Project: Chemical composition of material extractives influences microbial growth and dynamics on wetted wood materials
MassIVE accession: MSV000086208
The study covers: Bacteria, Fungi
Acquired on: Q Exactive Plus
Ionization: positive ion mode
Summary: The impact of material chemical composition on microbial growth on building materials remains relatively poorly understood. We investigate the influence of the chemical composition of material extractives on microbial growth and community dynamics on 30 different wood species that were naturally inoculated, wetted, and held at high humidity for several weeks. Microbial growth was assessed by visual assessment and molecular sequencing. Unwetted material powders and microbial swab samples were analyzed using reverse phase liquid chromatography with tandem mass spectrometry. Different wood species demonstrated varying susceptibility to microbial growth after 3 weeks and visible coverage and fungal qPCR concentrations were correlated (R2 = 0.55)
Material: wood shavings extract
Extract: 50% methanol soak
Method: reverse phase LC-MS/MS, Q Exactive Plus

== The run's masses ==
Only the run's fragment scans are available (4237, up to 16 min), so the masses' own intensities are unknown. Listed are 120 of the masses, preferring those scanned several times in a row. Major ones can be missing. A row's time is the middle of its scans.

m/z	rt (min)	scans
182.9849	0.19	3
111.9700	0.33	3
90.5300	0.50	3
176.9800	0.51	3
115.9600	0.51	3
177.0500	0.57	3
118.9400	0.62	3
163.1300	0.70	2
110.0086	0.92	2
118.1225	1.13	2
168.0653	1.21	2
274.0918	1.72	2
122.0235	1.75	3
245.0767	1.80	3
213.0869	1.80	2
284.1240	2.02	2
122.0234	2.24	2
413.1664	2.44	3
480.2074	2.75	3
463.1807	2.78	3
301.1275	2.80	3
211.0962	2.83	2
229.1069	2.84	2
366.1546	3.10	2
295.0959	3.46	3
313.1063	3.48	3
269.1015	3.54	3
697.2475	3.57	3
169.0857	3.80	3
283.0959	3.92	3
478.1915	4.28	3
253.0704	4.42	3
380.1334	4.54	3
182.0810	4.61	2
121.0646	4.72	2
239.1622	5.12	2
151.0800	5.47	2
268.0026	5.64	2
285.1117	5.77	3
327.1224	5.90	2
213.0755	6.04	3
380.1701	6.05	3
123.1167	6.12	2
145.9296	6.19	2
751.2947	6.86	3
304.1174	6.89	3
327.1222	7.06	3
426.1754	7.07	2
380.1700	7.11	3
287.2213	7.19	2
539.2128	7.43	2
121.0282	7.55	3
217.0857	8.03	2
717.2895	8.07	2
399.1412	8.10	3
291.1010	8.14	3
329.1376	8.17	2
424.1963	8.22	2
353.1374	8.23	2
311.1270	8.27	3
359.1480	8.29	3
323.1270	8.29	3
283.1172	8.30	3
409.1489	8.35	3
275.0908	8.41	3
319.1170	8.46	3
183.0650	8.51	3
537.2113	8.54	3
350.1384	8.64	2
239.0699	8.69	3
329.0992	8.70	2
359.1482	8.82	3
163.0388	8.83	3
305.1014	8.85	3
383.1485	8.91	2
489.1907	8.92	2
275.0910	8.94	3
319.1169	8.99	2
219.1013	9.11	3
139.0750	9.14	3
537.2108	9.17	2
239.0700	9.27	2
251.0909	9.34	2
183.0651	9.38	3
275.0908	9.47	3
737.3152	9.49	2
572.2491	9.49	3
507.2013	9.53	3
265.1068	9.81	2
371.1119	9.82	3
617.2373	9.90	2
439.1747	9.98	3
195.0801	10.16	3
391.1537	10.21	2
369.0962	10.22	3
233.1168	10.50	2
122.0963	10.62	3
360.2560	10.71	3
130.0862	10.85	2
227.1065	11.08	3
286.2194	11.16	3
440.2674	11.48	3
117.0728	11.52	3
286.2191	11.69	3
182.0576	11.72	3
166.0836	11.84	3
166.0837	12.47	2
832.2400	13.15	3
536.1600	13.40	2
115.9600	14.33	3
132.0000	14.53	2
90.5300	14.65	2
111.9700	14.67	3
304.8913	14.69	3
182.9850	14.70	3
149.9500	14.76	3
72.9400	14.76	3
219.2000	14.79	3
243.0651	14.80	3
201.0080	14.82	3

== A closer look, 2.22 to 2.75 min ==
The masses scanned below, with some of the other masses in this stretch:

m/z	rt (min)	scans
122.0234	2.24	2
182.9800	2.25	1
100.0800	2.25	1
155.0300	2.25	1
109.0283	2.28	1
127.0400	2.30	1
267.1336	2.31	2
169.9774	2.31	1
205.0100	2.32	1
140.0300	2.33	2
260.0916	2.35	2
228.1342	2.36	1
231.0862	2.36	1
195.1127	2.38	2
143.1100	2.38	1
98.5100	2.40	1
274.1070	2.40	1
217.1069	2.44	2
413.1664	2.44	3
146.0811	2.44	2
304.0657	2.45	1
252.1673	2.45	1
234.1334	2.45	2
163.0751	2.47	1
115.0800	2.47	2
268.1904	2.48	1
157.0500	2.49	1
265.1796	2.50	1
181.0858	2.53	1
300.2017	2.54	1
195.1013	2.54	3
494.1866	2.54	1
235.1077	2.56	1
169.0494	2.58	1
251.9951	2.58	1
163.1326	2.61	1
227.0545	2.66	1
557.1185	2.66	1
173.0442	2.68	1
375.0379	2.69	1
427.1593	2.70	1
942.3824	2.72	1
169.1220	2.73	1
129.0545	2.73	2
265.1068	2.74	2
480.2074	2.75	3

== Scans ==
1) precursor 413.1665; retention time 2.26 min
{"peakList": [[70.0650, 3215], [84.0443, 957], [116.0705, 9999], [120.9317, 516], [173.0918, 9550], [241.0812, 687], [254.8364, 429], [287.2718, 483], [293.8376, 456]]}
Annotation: Likely formula C17H24N4O8 ([M+H]+, ion C17H25N4O8+). Likely class: Polypeptides.
Peak assignments: 241.0812 = C10H13N2O5+; 173.0918 = C7H13N2O3+; 116.0705 = C5H10NO2+; 84.0443 = C4H6NO+; 70.0650 = C4H8N+

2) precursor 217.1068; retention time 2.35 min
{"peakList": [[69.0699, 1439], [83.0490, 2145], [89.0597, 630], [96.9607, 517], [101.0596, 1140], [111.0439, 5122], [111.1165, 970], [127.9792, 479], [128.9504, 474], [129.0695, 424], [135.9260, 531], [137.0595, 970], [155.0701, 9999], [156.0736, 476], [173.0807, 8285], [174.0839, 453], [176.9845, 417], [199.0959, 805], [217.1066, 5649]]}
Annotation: Ion formula C10H17O5+; adduct and structure open.
Peak assignments: 217.1066 = C10H17O5+ (precursor); 199.0959 = C10H15O4+ (loss of H2O); 173.0807 = C8H13O4+ (loss of C2H4O); 155.0701 = C8H11O3+ (loss of C2H6O2); 137.0595 = C8H9O2+; 111.1165 = C8H15+; 111.0439 = C6H7O2+; 101.0596 = C5H9O2+; 89.0597 = C4H9O2+; 83.0490 = C5H7O+; 69.0699 = C5H9+

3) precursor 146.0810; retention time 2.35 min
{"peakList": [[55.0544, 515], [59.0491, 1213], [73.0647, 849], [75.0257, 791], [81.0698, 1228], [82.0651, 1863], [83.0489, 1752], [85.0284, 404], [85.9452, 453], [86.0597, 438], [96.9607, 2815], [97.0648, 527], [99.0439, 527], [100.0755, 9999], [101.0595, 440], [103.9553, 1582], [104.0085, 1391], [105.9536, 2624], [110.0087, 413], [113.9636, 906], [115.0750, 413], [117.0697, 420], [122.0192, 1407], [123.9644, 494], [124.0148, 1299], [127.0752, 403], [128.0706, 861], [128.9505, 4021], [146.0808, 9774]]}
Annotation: Likely formula C6H11NO3 ([M+H]+, ion C6H12NO3+).

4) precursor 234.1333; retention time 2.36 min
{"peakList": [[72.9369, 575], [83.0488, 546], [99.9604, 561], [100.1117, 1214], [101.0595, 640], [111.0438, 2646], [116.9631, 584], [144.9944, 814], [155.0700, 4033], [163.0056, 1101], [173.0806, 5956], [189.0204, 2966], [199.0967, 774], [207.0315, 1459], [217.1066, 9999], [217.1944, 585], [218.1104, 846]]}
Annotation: Ion formula C10H20NO5+; adduct and structure open.
Peak assignments: 217.1066 = C10H17O5+ (loss of NH3); 199.0967 = C10H15O4+ (loss of H2O + NH3); 173.0806 = C8H13O4+ (loss of C2H7NO); 155.0700 = C8H11O3+; 111.0438 = C6H7O2+; 101.0595 = C5H9O2+; 83.0488 = C5H7O+

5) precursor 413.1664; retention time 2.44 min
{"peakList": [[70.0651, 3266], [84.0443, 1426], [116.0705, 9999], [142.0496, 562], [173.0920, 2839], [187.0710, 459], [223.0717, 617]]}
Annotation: Likely formula C17H24N4O8 ([M+H]+, ion C17H25N4O8+). Likely class: Polypeptides.
Peak assignments: 223.0717 = C10H11N2O4+; 187.0710 = C7H11N2O4+; 173.0920 = C7H13N2O3+; 142.0496 = C6H8NO3+; 116.0705 = C5H10NO2+; 84.0443 = C4H6NO+; 70.0651 = C4H8N+

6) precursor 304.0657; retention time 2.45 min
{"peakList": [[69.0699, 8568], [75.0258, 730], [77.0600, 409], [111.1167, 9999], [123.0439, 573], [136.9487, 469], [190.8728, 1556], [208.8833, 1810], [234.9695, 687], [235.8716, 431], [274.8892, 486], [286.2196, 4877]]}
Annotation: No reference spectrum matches. No confident formula. Low-mass fragments fit 69.0699 C5H9+.

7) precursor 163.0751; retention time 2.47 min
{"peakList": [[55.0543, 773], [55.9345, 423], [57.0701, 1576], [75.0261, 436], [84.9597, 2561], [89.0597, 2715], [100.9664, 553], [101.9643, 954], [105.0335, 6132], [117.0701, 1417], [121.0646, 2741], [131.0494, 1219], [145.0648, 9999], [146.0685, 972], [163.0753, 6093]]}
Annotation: Ion formula C10H11O2+; adduct and structure open. Possibly formed in the source.
Peak assignments: 163.0753 = C10H11O2+ (precursor); 145.0648 = C10H9O+ (loss of H2O); 131.0494 = C9H7O+ (loss of CH4O); 121.0646 = C8H9O+ (loss of C2H2O); 117.0701 = C9H9+ (loss of CH2O2); 105.0335 = C7H5O+ (loss of C3H6O); 55.0543 = C4H7+

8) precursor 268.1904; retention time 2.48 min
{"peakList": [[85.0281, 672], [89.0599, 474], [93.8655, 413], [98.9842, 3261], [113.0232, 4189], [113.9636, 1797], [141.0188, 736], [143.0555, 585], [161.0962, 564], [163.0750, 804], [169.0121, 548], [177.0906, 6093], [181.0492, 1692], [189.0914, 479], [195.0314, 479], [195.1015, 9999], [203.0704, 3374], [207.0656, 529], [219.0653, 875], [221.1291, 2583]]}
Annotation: Ion formula C15H26NO3+; adduct and structure open. Some main peaks are unassigned, so the spectrum may be mixed.

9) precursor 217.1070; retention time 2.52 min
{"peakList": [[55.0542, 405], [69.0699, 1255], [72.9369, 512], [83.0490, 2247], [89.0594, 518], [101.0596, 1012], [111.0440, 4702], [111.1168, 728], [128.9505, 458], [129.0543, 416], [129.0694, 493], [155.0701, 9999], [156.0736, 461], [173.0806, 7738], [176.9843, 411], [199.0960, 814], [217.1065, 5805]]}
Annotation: Ion formula C10H17O5+; adduct and structure open.
Peak assignments: 217.1065 = C10H17O5+ (precursor); 199.0960 = C10H15O4+ (loss of H2O); 173.0806 = C8H13O4+ (loss of C2H4O); 155.0701 = C8H11O3+ (loss of C2H6O2); 129.0543 = C6H9O3+ (loss of C4H8O2); 111.1168 = C8H15+; 111.0440 = C6H7O2+; 101.0596 = C5H9O2+; 89.0594 = C4H9O2+; 83.0490 = C5H7O+; 69.0699 = C5H9+; 55.0542 = C4H7+

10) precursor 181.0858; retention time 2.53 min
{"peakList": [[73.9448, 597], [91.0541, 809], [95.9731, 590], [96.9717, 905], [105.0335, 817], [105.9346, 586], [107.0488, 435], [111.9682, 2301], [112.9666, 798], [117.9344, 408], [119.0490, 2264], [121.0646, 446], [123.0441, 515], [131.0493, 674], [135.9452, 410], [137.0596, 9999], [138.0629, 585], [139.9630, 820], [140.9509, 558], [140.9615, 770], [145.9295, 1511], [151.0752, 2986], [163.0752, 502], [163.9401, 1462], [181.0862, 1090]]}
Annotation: Ion formula C10H13O3+; adduct and structure open.
Structure candidates for C10H12O3 [M+H]+, most likely first: Coniferyl alcohol, COc1cc(C=CCO)ccc1O, p=12%; other, p=88%
Peak assignments: 181.0862 = C10H13O3+ (precursor); 163.0752 = C10H11O2+ (loss of H2O); 151.0752 = C9H11O2+ (loss of CH2O); 137.0596 = C8H9O2+ (loss of C2H4O); 131.0493 = C9H7O+; 123.0441 = C7H7O2+ (loss of C3H6O); 121.0646 = C8H9O+ (loss of C2H4O2); 119.0490 = C8H7O+ (loss of C2H6O2); 107.0488 = C7H7O+ (loss of C3H6O2); 105.0335 = C7H5O+ (loss of C3H8O2); 91.0541 = C7H7+ (loss of C3H6O3)

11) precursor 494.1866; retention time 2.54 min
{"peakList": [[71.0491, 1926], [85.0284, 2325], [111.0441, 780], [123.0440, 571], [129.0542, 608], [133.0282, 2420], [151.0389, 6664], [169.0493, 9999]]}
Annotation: Likely formula C20H28O13 ([M+NH4]+, ion C20H32NO13+).
Peak assignments: 169.0493 = C8H9O4+; 151.0389 = C8H7O3+; 133.0282 = C8H5O2+; 129.0542 = C6H9O3+; 123.0440 = C7H7O2+; 111.0441 = C6H7O2+; 85.0284 = C4H5O2+; 71.0491 = C4H7O+

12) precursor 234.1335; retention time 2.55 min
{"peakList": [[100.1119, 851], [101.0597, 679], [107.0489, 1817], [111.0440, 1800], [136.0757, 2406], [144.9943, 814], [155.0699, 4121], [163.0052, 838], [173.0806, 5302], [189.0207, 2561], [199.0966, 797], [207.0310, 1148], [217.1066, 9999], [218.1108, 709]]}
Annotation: Ion formula C10H20NO5+; adduct and structure open.
Peak assignments: 217.1066 = C10H17O5+ (loss of NH3); 199.0966 = C10H15O4+ (loss of H2O + NH3); 173.0806 = C8H13O4+ (loss of C2H7NO); 155.0699 = C8H11O3+; 111.0440 = C6H7O2+; 107.0489 = C7H7O+; 101.0597 = C5H9O2+

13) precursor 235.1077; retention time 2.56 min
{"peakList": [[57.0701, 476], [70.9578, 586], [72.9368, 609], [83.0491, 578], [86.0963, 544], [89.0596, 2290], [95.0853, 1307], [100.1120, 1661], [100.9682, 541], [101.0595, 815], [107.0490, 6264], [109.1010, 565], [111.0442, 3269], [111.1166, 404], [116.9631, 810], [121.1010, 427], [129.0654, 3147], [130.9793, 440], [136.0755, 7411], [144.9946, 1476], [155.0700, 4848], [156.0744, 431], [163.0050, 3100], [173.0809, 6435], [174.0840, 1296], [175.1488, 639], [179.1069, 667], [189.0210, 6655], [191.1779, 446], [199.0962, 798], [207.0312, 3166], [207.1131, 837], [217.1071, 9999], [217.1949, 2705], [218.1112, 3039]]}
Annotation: Likely formula C12H14N2O3 ([M+H]+, ion C12H15N2O3+).

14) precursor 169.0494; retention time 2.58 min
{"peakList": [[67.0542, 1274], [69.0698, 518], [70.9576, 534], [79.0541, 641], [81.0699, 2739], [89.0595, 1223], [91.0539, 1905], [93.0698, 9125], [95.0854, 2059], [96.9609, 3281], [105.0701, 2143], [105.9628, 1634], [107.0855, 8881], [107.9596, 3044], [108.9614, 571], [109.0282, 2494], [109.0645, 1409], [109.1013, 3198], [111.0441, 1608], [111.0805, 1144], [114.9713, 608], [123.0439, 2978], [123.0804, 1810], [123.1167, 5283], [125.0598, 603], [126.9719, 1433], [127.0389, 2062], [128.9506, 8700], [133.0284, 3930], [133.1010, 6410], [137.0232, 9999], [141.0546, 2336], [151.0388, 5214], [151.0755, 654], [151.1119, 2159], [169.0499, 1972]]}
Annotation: Likely formula C8H8O4 ([M+H]+, ion C8H9O4+).

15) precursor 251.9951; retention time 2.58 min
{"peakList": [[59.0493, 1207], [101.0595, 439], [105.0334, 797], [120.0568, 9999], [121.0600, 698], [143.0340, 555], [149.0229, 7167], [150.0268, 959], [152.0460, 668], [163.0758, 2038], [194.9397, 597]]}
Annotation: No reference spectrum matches. No confident formula.

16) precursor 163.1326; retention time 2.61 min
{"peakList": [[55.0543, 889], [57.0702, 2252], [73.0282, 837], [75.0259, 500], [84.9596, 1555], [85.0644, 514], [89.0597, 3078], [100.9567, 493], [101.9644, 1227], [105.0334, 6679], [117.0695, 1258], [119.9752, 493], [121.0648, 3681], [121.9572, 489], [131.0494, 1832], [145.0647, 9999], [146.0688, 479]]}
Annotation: Likely formula C8H18O3 ([M+H]+, ion C8H19O3+). Some main peaks are unassigned, so the spectrum may be mixed.

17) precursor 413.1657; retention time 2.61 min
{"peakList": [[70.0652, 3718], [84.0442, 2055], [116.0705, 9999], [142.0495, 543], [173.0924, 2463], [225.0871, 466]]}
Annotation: Likely formula C17H24N4O8 ([M+H]+, ion C17H25N4O8+). Likely class: Polypeptides.
Peak assignments: 225.0871 = C10H13N2O4+; 173.0924 = C7H13N2O3+; 142.0495 = C6H8NO3+; 116.0705 = C5H10NO2+; 84.0442 = C4H6NO+; 70.0652 = C4H8N+

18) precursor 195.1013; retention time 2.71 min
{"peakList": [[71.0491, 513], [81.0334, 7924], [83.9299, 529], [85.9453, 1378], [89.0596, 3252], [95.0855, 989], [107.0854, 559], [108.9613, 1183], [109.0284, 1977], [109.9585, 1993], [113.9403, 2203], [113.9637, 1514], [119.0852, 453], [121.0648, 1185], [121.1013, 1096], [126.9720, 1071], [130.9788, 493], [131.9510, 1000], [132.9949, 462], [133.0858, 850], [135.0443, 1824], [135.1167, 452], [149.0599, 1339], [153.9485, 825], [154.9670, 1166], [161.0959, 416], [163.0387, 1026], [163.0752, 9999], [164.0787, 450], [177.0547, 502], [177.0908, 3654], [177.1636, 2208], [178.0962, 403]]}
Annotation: Likely formula C11H14O3 ([M+H]+, ion C11H15O3+).
Peak assignments: 177.0908 = C11H13O2+ (loss of H2O); 163.0752 = C10H11O2+ (loss of CH4O); 149.0599 = C9H9O2+ (loss of C2H6O); 135.0443 = C8H7O2+ (loss of C3H8O); 121.1013 = C9H13+ (loss of C2H2O3); 121.0648 = C8H9O+ (loss of C3H6O2); 119.0852 = C9H11+ (loss of C2H4O3); 109.0284 = C6H5O2+ (loss of C5H10O); 107.0854 = C8H11+ (loss of C3H4O3); 95.0855 = C7H11+; 81.0334 = C5H5O+; 71.0491 = C4H7O+

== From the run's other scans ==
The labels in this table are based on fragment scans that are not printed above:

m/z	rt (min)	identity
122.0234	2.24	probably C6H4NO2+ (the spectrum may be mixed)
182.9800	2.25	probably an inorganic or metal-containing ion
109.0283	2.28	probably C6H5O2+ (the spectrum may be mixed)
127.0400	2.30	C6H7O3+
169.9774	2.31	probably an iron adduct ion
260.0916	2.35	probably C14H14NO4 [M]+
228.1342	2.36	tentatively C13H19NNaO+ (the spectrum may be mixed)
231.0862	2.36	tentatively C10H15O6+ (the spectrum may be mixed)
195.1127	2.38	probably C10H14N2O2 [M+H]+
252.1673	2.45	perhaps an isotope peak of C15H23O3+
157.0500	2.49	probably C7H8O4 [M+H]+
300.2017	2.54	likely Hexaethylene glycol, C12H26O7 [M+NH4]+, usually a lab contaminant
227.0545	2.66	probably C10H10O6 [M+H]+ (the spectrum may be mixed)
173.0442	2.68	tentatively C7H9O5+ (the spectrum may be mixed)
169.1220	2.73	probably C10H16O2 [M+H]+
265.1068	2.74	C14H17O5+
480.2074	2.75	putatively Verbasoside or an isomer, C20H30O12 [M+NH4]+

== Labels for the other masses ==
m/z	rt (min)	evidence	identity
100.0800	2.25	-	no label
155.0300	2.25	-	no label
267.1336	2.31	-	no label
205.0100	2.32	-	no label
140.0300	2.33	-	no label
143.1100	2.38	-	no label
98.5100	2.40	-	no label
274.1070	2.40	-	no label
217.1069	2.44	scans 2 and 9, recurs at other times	C10H17O5+ (perhaps background, or a peak's tail)
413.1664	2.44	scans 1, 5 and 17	probably C17H24N4O8 [M+H]+
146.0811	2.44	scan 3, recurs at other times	probably C6H11NO3 [M+H]+ (perhaps background, or a peak's tail)
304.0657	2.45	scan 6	no label
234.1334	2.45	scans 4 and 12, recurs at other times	C10H20NO5+ (perhaps background, or a peak's tail)
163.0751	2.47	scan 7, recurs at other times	C10H11O2+ (perhaps background, or a peak's tail)
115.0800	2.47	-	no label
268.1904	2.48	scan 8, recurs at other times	probably C15H26NO3+ (the spectrum may be mixed) (perhaps background, or a peak's tail)
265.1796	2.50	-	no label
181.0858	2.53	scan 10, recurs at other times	C10H13O3+ (perhaps background, or a peak's tail)
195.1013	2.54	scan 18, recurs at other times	probably C11H14O3 [M+H]+ (perhaps background, or a peak's tail)
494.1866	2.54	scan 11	probably C20H28O13 [M+NH4]+
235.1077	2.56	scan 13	probably C12H14N2O3 [M+H]+
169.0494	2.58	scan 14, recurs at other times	probably C8H8O4 [M+H]+ (perhaps background, or a peak's tail)
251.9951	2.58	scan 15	no label
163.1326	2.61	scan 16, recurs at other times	probably C8H18O3 [M+H]+ (the spectrum may be mixed) (perhaps background, or a peak's tail)
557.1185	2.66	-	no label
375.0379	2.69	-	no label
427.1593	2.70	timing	probably [M+H-2H2O]+ of the molecule that gives 480.2074 (putatively Verbasoside or an isomer)
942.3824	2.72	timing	probably [2M+NH4]+ of the molecule that gives 480.2074 (putatively Verbasoside or an isomer)
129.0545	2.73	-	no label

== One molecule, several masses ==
- At 2.75 min, 3 masses probably come from one molecule, putatively Verbasoside or an isomer (C20H30O12): 480.2074 [M+NH4]+, 427.1593 [M+H-2H2O]+ and 942.3824 [2M+NH4]+.